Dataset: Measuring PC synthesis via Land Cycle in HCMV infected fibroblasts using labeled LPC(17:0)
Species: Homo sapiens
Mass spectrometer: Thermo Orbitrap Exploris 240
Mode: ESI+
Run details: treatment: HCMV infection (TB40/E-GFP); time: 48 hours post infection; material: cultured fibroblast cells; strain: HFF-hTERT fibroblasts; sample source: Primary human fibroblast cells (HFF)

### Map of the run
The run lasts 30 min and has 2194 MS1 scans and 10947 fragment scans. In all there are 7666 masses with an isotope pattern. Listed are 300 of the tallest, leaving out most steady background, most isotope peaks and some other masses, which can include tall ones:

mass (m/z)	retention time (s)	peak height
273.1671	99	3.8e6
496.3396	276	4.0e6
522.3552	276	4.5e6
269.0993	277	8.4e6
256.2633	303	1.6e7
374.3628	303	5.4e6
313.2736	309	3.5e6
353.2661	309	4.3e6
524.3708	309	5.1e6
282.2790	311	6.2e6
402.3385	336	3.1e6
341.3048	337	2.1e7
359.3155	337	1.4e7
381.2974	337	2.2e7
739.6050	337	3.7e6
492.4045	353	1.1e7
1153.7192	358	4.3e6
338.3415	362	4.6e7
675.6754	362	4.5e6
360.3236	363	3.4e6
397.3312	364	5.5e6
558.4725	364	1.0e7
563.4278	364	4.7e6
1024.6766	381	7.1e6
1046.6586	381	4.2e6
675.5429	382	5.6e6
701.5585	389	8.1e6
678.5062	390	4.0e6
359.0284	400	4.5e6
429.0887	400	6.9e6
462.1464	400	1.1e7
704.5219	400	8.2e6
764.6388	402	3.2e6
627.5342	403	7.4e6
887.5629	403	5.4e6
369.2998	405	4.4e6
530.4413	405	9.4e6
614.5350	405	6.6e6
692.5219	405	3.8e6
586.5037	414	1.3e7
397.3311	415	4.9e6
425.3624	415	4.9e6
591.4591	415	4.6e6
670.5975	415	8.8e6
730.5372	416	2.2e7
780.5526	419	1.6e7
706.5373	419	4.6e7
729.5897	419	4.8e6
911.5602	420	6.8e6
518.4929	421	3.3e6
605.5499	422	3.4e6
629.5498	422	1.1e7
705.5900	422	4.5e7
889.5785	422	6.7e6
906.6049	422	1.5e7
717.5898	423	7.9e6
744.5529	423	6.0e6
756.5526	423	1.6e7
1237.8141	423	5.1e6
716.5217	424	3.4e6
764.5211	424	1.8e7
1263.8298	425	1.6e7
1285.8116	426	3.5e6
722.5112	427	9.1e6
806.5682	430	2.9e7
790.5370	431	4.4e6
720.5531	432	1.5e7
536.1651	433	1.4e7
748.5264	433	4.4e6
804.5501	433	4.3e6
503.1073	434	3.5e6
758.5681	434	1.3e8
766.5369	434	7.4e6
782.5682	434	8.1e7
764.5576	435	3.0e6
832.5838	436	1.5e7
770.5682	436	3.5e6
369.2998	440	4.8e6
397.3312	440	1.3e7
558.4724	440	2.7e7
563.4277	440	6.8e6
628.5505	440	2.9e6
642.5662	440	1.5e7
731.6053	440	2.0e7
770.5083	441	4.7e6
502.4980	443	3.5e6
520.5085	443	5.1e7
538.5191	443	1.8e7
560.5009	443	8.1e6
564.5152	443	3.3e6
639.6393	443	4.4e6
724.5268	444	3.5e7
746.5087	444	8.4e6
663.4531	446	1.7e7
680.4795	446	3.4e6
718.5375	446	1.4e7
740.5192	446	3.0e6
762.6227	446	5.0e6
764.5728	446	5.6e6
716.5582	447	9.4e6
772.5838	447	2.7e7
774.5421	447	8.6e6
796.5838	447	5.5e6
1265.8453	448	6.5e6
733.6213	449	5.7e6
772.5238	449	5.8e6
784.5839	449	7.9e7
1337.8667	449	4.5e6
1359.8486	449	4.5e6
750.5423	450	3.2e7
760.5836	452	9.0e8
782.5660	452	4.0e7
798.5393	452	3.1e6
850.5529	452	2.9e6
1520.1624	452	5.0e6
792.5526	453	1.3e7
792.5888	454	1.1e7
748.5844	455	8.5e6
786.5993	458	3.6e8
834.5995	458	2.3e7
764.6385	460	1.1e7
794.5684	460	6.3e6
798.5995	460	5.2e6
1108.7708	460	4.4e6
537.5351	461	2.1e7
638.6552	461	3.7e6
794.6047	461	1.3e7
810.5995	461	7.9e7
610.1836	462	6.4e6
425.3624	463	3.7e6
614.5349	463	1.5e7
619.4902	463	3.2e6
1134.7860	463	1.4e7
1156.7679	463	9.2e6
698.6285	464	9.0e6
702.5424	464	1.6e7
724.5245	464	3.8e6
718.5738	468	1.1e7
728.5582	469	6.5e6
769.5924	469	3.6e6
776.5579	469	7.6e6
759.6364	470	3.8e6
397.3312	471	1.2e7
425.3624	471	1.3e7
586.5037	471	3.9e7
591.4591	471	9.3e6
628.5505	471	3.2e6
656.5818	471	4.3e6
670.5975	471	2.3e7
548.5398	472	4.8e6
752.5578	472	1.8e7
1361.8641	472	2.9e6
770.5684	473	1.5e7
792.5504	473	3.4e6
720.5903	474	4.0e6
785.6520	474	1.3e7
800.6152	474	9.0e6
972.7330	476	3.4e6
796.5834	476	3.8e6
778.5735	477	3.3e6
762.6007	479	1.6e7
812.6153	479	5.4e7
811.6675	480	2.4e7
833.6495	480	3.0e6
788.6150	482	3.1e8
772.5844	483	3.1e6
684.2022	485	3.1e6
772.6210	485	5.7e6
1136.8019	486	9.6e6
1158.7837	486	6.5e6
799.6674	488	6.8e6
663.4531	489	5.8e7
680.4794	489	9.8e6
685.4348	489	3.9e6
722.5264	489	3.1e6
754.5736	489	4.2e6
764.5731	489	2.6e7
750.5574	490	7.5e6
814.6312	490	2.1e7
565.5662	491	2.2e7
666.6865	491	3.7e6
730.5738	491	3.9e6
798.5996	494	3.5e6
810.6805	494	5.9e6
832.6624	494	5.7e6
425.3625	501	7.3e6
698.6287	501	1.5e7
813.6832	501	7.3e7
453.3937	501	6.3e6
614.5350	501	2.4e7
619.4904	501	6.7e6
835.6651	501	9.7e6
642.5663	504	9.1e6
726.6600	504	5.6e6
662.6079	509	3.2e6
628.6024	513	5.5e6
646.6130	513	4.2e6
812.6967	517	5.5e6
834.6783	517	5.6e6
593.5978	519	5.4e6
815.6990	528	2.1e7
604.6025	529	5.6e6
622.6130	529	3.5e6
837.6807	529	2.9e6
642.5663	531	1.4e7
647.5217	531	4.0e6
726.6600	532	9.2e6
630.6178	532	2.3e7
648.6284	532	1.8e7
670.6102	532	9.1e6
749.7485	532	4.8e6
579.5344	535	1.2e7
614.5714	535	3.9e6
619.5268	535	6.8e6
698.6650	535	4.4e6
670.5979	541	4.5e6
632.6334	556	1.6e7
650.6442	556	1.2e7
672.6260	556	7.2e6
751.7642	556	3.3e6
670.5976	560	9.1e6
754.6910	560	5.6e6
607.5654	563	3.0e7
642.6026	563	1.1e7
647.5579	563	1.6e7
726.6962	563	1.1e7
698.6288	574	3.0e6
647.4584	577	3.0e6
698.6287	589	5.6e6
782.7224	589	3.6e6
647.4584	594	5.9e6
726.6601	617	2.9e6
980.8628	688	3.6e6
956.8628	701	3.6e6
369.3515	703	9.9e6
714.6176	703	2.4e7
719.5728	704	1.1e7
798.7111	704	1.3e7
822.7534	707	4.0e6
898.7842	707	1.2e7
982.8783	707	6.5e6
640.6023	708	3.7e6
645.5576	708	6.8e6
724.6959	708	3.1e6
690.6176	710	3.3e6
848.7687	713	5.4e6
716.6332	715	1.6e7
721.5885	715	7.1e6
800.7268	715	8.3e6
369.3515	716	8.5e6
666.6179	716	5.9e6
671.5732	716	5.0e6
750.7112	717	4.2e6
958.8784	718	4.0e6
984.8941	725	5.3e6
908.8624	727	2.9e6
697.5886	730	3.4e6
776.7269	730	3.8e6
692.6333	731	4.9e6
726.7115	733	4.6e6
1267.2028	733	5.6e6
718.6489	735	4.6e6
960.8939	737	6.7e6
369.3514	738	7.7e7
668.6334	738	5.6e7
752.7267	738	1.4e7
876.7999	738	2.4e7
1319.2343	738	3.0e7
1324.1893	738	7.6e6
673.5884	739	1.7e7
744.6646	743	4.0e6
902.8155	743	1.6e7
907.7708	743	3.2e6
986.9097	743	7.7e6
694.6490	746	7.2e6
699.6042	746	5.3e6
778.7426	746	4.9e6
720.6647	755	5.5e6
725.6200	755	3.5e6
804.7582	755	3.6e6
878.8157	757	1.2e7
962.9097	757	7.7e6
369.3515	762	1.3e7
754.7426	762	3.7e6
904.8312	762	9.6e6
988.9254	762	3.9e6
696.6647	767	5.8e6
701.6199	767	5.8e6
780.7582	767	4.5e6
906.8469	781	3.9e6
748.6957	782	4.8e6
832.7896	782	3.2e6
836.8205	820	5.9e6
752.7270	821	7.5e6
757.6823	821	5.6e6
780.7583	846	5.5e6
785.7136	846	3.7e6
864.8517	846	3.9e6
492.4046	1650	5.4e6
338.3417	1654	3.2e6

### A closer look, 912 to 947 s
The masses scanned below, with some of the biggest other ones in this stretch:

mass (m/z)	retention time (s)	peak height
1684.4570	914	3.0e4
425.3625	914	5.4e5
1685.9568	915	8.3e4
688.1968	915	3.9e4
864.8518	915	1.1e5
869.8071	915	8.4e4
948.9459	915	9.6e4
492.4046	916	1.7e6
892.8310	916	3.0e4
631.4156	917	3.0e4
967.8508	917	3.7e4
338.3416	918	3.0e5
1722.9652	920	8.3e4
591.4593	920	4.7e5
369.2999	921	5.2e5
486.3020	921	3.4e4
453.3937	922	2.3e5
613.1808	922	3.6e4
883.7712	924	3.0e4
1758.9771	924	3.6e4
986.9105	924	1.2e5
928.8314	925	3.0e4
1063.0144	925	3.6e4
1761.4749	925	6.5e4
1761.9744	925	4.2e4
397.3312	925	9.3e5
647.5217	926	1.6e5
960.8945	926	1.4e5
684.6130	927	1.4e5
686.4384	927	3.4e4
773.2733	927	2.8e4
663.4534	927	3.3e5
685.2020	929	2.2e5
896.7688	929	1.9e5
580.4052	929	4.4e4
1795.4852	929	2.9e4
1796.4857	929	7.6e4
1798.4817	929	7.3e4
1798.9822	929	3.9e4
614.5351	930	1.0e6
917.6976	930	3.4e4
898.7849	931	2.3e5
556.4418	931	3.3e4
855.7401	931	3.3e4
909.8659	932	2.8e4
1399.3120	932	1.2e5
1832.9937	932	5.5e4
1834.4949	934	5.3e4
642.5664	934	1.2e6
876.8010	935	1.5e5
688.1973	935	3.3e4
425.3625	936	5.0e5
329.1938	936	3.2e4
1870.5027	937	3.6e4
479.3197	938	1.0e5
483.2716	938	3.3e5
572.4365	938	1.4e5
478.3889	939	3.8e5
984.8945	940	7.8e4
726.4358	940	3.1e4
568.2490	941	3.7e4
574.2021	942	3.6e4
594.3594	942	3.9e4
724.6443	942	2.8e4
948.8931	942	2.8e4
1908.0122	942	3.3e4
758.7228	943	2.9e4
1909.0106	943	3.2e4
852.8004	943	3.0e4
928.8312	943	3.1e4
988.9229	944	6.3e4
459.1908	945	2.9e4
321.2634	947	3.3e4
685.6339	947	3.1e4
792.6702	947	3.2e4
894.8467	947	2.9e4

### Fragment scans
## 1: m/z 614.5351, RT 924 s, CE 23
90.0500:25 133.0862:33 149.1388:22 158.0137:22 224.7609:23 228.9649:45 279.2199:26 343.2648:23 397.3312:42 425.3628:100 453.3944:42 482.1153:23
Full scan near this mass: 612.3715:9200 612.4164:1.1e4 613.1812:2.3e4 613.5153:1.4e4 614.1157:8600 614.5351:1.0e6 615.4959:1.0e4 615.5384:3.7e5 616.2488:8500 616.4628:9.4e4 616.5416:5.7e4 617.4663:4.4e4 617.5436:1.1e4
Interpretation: Ion formula C36H72NO6+; adduct and structure open.
Peaks: 279.2199 C17H29NO2+• | 397.3312 C24H45O4+ | 425.3628 C26H49O4+ loss of C10H23NO2 | 453.3944 C28H53O4+ loss of C8H19NO2

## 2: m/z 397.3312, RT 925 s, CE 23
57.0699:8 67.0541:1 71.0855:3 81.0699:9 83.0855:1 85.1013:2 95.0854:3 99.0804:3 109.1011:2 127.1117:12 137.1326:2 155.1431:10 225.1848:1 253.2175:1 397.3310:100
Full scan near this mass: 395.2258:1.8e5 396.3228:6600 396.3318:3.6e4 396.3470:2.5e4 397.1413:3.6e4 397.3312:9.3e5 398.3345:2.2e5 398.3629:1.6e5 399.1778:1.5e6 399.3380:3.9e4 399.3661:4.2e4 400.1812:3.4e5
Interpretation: Ion formula C24H45O4+; adduct and structure open. Class: Fatty Acyls. May be an in-source fragment.
Peaks: 57.0699 C4H9+ | 67.0541 C5H7+ | 71.0855 C5H11+ | 81.0699 C6H9+ | 83.0855 C6H11+ | 85.1013 C6H13+ | 95.0854 C7H11+ | 99.0804 C6H11O+ | 109.1011 C8H13+ | 127.1117 C8H15O+ | 137.1326 C10H17+ | 155.1431 C10H19O+ | 225.1848 C14H25O2+ loss of C10H20O2 | 397.3310 C24H45O4+ precursor

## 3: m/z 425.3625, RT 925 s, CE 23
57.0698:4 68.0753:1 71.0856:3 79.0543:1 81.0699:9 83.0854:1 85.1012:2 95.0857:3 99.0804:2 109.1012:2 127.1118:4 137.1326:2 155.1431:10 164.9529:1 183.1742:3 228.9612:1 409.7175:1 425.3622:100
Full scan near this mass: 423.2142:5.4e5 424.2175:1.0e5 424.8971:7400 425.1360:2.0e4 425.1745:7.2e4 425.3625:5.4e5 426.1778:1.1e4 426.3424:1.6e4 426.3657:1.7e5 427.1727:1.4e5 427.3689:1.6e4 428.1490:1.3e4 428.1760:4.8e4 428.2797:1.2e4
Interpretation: Ion formula C26H49O4+; adduct and structure open. May be an in-source fragment.
Peaks: 57.0698 C4H9+ | 71.0856 C5H11+ | 79.0543 C6H7+ | 81.0699 C6H9+ | 83.0854 C6H11+ | 85.1012 C6H13+ | 95.0857 C7H11+ | 99.0804 C6H11O+ | 109.1012 C8H13+ | 127.1118 C8H15O+ | 137.1326 C10H17+ | 155.1431 C10H19O+ | 183.1742 C12H23O+ | 425.3622 C26H49O4+ precursor

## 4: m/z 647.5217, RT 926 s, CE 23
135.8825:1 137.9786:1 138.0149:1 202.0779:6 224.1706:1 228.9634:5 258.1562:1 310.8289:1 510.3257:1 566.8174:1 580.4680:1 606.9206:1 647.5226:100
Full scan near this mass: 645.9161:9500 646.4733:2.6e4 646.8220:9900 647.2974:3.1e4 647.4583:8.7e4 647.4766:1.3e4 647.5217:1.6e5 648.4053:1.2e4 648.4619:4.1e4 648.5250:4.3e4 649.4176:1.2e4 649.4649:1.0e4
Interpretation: Ion formula C38H72NaO6+; adduct and structure open. Another ion of the same compound would help confirm this.

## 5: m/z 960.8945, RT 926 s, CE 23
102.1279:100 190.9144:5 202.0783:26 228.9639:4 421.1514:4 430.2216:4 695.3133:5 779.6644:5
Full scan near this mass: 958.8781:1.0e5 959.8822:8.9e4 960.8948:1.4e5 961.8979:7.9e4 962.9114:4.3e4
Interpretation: Ion formula C61H118NO6+; adduct and structure open. A better scan would help confirm this.

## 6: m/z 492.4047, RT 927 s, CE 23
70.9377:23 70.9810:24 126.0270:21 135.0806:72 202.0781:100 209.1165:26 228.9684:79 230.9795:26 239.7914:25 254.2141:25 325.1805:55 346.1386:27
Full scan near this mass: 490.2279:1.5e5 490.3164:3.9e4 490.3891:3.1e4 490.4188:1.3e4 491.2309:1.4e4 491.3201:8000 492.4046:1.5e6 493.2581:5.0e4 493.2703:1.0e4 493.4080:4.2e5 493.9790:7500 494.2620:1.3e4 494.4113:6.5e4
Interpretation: Ion formula probably C30H54NO4+. A better scan would help confirm this. Much of the strong signal is not assigned to this ion.

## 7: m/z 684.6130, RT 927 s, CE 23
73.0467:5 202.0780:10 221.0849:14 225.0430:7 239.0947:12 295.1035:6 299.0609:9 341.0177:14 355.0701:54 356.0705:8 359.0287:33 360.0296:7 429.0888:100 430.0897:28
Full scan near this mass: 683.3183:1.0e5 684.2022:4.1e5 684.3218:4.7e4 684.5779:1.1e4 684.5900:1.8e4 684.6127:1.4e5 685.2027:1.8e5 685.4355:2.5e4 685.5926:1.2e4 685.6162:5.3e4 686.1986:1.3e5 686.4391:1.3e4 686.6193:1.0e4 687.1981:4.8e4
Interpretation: Reads as siloxane background ion. The spectrum may be mixed.

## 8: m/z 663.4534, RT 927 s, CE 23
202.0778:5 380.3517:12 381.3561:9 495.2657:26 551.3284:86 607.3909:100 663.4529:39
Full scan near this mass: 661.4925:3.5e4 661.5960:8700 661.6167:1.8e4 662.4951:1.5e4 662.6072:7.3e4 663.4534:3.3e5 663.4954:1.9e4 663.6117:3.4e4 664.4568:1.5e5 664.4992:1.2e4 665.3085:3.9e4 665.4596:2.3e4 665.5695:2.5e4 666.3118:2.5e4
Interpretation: Likely Tris(2,4-di-tert-butylphenyl)phosphate, CC(C)(C)c1ccc(OP(=O)(Oc2ccc(C(C)(C)C)cc2C(C)(C)C)Oc2ccc(C(C)(C)C)cc2C(C)(C)C)c(C(C)(C)C)c1 (C42H63O4P, [M+H]+). Class: Organic phosphoric acids and derivatives.
Structure candidates for C42H63O4P [M+H]+, most likely first: Tris(2,4-di-tert-butylphenyl)phosphate, CC(C)(C)c1ccc(OP(=O)(Oc2ccc(C(C)(C)C)cc2C(C)(C)C)Oc2ccc(C(C)(C)C)cc2C(C)(C)C)c(C(C)(C)C)c1: 78% | not listed: 22%
Peaks: 495.2657 C30H40O4P+ loss of C12H24 | 551.3284 C34H48O4P+ loss of C8H16 | 607.3909 C38H56O4P+ loss of C4H8 | 663.4529 C42H64O4P+ precursor

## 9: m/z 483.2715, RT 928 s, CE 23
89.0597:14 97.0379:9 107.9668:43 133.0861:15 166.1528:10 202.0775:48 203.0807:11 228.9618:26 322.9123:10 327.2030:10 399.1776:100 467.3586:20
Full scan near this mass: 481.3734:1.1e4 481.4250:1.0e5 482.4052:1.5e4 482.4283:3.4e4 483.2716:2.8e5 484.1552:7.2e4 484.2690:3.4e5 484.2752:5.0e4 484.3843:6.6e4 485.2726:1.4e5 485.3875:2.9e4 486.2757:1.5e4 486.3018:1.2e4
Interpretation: Ion formula probably C27H40NaO6+. Another ion of the same compound would help confirm this.
Peaks: 202.0775 C16H10+• | 399.1776 C21H28NaO6+ loss of C6H12

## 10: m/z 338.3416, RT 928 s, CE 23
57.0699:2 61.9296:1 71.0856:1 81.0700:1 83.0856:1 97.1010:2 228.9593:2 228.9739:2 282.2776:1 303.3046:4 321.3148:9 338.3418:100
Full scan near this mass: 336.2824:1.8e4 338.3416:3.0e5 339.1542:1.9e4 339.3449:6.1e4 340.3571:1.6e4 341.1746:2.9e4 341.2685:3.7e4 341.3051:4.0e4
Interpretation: Ion formula C22H44NO+; adduct and structure open.
Peaks: 57.0699 C4H9+ | 71.0856 C5H11+ | 81.0700 C6H9+ | 83.0856 C6H11+ | 97.1010 C7H13+ | 303.3046 C22H39+ loss of H2O + NH3 | 321.3148 C22H41O+ loss of NH3 | 338.3418 C22H44NO+ precursor

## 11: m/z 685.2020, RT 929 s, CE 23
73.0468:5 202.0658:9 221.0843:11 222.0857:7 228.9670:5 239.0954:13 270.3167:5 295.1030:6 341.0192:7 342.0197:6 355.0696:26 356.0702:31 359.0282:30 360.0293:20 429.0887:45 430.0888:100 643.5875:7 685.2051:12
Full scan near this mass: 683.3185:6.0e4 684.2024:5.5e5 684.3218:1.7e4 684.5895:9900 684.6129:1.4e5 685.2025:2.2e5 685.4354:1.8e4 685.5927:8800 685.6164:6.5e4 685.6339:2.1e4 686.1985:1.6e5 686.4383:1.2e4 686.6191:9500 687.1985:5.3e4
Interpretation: Reads as siloxane background ion. The spectrum may be mixed.

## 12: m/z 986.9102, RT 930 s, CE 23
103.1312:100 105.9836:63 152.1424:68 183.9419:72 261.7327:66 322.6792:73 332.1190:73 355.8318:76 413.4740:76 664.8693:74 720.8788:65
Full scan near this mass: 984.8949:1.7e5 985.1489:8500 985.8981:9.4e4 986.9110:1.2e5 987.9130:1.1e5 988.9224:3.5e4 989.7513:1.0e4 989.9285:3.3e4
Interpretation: Ion formula probably C63H120NO6+. Much of the strong signal is not assigned to this ion.

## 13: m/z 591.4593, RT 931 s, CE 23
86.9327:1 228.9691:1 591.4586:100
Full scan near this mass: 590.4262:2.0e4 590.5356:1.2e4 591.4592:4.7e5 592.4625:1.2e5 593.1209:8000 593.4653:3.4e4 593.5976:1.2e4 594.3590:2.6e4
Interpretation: Ion formula probably C34H64NaO6+. A better scan would help confirm this.

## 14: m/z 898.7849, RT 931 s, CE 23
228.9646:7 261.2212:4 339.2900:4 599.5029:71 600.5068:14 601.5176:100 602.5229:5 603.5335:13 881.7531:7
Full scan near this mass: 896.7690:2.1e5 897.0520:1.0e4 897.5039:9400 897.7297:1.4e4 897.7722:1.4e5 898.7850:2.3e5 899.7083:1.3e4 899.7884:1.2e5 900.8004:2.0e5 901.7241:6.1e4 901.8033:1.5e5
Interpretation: Lipid: TG 54:5 (C57H100O6, [M+NH4]+).
Peaks: 261.2212 C18H29O+ | 339.2900 C21H39O3+ | 599.5029 C39H67O4+ | 601.5176 C39H69O4+ | 603.5335 C39H71O4+

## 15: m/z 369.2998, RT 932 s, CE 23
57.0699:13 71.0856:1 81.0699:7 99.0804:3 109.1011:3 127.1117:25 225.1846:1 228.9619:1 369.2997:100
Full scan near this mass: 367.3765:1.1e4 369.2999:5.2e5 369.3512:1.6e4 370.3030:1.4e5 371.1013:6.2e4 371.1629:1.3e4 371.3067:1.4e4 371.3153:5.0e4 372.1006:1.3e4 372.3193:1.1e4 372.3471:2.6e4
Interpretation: Ion formula C22H41O4+; adduct and structure open. Class: Fatty Acyls. May be an in-source fragment.
Peaks: 57.0699 C4H9+ | 71.0856 C5H11+ | 81.0699 C6H9+ | 99.0804 C6H11O+ | 109.1011 C8H13+ | 127.1117 C8H15O+ | 225.1846 C14H25O2+ loss of C8H16O2 | 369.2997 C22H41O4+ precursor

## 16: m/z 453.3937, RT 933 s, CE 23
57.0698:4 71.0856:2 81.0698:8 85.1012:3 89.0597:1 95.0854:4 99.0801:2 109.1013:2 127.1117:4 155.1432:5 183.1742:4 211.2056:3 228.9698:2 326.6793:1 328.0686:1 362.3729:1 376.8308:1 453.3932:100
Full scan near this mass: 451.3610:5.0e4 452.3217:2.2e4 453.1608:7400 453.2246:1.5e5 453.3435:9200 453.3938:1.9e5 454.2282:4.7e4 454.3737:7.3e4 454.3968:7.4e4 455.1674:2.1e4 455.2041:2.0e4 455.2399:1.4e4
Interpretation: Ion formula C28H53O4+; adduct and structure open. May be an in-source fragment.
Peaks: 57.0698 C4H9+ | 71.0856 C5H11+ | 81.0698 C6H9+ | 85.1012 C6H13+ | 95.0854 C7H11+ | 99.0801 C6H11O+ | 109.1013 C8H13+ | 127.1117 C8H15O+ | 155.1432 C10H19O+ | 183.1742 C12H23O+ | 211.2056 C14H27O+ | 453.3932 C28H53O4+ precursor

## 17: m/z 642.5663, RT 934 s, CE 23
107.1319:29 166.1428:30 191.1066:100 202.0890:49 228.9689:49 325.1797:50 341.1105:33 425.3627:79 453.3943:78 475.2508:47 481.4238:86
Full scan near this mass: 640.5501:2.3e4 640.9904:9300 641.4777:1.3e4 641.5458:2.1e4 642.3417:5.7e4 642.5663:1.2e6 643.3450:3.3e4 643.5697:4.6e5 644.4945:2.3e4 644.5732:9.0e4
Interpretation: Ion formula probably C38H76NO6+.
Peaks: 191.1066 C12H15O2+ | 425.3627 C26H49O4+ | 453.3943 C28H53O4+ loss of C10H23NO2 | 481.4238 C30H57O4+ loss of C8H19NO2

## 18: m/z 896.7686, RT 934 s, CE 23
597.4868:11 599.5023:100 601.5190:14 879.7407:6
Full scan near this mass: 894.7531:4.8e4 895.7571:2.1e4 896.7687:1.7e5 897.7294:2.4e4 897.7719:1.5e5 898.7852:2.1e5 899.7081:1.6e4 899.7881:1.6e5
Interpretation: Level 3: TG 54:6 | C57H98O6 | [M+NH4]+. Only the total of carbons and double bonds is known.
Peaks: 597.4868 C39H65O4+ | 599.5023 C39H67O4+ | 601.5190 C39H69O4+ | 879.7407 C57H99O6+ loss of NH3

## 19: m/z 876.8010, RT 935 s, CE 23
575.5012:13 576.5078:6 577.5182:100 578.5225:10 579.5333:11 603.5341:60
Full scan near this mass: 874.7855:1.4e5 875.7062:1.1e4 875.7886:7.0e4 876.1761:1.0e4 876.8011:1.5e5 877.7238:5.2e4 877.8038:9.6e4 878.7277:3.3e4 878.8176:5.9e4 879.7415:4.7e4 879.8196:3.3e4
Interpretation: Level 3: TG 52:2 | C55H102O6 | [M+NH4]+.
Peaks: 577.5182 C37H69O4+ | 579.5333 C37H71O4+ | 603.5341 C39H71O4+

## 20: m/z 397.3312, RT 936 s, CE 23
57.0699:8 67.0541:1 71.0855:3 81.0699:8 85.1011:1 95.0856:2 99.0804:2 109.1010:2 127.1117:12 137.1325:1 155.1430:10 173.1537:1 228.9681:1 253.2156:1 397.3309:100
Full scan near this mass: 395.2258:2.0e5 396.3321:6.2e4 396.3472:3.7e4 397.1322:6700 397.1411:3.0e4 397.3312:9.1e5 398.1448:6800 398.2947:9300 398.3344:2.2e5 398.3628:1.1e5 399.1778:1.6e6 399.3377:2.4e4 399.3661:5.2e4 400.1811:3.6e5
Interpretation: Ion formula C24H45O4+; adduct and structure open. May be an in-source fragment.
Peaks: 57.0699 C4H9+ | 67.0541 C5H7+ | 71.0855 C5H11+ | 81.0699 C6H9+ | 85.1011 C6H13+ | 95.0856 C7H11+ | 99.0804 C6H11O+ | 109.1010 C8H13+ | 127.1117 C8H15O+ | 137.1325 C10H17+ | 155.1430 C10H19O+ | 173.1537 C10H21O2+ | 253.2156 C16H29O2+ loss of C8H16O2 | 397.3309 C24H45O4+ precursor

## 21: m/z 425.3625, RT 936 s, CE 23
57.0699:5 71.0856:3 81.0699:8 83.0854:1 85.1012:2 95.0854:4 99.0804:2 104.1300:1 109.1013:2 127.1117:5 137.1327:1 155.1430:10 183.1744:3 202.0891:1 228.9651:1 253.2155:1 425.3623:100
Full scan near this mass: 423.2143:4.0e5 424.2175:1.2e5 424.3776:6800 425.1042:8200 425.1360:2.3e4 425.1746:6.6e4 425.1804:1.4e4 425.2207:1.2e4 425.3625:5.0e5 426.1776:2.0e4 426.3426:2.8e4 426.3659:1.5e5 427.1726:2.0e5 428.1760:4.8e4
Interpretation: Ion formula C26H49O4+; adduct and structure open. May be an in-source fragment.
Peaks: 57.0699 C4H9+ | 71.0856 C5H11+ | 81.0699 C6H9+ | 83.0854 C6H11+ | 85.1012 C6H13+ | 95.0854 C7H11+ | 99.0804 C6H11O+ | 109.1013 C8H13+ | 127.1117 C8H15O+ | 137.1327 C10H17+ | 155.1430 C10H19O+ | 183.1744 C12H23O+ | 253.2155 C16H29O2+ loss of C10H20O2 | 425.3623 C26H49O4+ precursor

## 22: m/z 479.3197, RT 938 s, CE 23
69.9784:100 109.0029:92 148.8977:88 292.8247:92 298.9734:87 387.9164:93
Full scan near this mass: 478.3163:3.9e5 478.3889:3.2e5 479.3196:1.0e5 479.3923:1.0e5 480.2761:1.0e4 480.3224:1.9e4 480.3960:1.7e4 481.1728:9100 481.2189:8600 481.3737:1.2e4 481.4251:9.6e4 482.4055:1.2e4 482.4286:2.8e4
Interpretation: Ion formula probably C27H44NO6+. The selected precursor is its M+1 isotope peak. The spectrum may be mixed.

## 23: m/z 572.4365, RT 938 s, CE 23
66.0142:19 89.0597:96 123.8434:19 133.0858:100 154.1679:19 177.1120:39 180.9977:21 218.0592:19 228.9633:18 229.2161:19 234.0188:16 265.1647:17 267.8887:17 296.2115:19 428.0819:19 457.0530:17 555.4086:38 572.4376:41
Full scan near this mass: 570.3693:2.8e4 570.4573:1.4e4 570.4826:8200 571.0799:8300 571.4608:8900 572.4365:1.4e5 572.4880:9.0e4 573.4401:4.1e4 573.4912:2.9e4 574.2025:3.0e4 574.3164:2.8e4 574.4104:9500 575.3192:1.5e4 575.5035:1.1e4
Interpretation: Ion formula probably C28H62NO10+.
Structure candidates for C28H58O10 [M+NH4]+, most likely first: CCCCCCCCCCOCCOCCOCCOCCOCCOCCOCCOCCOCCO: 17% | not listed: 83%
Peaks: 89.0597 C4H9O2+ | 133.0858 C6H13O3+ | 177.1120 C8H17O4+ | 180.9977 C4H5O8+ | 229.2161 C14H29O2+ | 265.1647 C12H25O6+ | 555.4086 C28H59O10+ loss of NH3 | 572.4376 C28H62NO10+ precursor

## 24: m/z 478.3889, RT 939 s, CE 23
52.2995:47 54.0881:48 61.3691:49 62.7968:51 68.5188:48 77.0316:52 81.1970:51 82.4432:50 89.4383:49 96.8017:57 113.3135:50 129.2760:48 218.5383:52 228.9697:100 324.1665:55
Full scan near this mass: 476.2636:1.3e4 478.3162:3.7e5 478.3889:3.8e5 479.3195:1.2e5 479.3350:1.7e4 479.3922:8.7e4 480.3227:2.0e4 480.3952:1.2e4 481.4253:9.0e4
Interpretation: Ion formula probably C29H52NO4+. Much of the strong signal is not assigned to this ion.

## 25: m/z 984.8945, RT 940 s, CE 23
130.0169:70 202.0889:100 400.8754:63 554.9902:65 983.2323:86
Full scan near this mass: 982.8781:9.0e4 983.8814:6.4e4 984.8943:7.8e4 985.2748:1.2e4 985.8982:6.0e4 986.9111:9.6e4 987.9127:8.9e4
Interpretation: Ion formula probably C63H118NO6+. Much of the strong signal is not assigned to this ion.

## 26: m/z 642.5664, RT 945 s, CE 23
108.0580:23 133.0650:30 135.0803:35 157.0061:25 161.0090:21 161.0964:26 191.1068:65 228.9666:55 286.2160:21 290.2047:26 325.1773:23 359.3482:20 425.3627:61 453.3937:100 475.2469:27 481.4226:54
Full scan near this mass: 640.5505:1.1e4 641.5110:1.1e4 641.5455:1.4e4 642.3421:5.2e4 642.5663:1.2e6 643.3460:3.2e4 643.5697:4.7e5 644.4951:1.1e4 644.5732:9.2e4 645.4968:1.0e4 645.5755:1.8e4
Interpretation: Ion formula C38H76NO6+; adduct and structure open.
Peaks: 133.0650 C9H9O+ | 135.0803 C9H11O+ | 161.0090 C5H5O6+ | 161.0964 C11H13O+ | 191.1068 C12H15O2+ | 286.2160 C19H28NO+ | 425.3627 C26H49O4+ | 453.3937 C28H53O4+ loss of C10H23NO2

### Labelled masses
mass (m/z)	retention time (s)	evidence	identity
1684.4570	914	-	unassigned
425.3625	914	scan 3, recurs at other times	C26H49O4+ (perhaps background, or a peak's tail)
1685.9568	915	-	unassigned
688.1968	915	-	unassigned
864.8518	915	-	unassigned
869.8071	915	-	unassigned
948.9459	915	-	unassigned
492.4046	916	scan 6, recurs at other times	tentatively C30H54NO4+ (the spectrum may be mixed) (perhaps background, or a peak's tail)
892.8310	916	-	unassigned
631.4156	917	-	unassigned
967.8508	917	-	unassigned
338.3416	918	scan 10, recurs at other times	C22H44NO+ (perhaps background, or a peak's tail)
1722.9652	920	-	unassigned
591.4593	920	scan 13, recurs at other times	tentatively C34H64NaO6+ (perhaps background, or a peak's tail)
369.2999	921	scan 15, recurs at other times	C22H41O4+ (perhaps background, or a peak's tail)
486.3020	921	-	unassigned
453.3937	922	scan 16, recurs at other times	C28H53O4+ (perhaps background, or a peak's tail)
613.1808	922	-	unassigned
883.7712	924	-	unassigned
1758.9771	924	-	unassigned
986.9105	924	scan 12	tentatively C63H120NO6+ (the spectrum may be mixed)
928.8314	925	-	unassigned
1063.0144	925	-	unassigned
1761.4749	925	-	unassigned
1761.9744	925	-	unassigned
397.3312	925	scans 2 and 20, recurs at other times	C24H45O4+ (perhaps background, or a peak's tail)
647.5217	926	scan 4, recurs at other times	probably C38H72NaO6+ (perhaps background, or a peak's tail)
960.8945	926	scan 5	probably C61H118NO6+
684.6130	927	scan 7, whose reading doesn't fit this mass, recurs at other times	unassigned (perhaps background, or a peak's tail)
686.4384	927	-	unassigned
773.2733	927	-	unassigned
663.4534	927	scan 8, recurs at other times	likely Tris(2,4-di-tert-butylphenyl)phosphate, C42H63O4P [M+H]+, usually a lab contaminant (perhaps background, or a peak's tail)
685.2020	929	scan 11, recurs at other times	probably a siloxane background ion (perhaps background, or a peak's tail)
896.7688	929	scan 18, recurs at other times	TG 54:6, C57H98O6 [M+NH4]+ (perhaps background, or a peak's tail)
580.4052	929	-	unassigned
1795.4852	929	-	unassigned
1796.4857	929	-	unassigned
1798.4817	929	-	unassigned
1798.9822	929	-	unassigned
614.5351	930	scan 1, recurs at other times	C36H72NO6+ (perhaps background, or a peak's tail)
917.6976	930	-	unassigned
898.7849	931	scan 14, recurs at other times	TG 54:5, C57H100O6 [M+NH4]+ (perhaps background, or a peak's tail)
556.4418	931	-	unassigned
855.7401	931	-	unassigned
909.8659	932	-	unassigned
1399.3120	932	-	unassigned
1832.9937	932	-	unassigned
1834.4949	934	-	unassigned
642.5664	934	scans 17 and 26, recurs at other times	tentatively C38H76NO6+ (perhaps background, or a peak's tail)
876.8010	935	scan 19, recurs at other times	TG 52:2, C55H102O6 [M+NH4]+ (perhaps background, or a peak's tail)
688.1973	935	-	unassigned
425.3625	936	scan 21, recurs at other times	C26H49O4+ (perhaps background, or a peak's tail)
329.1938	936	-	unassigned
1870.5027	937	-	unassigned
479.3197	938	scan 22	perhaps an isotope peak of C27H44NO6+
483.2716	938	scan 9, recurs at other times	tentatively C27H40NaO6+ (perhaps background, or a peak's tail)
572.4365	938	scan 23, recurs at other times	tentatively C28H62NO10+ (perhaps background, or a peak's tail)
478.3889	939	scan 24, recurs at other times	tentatively C29H52NO4+ (the spectrum may be mixed) (perhaps background, or a peak's tail)
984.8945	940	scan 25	tentatively C63H118NO6+ (the spectrum may be mixed)
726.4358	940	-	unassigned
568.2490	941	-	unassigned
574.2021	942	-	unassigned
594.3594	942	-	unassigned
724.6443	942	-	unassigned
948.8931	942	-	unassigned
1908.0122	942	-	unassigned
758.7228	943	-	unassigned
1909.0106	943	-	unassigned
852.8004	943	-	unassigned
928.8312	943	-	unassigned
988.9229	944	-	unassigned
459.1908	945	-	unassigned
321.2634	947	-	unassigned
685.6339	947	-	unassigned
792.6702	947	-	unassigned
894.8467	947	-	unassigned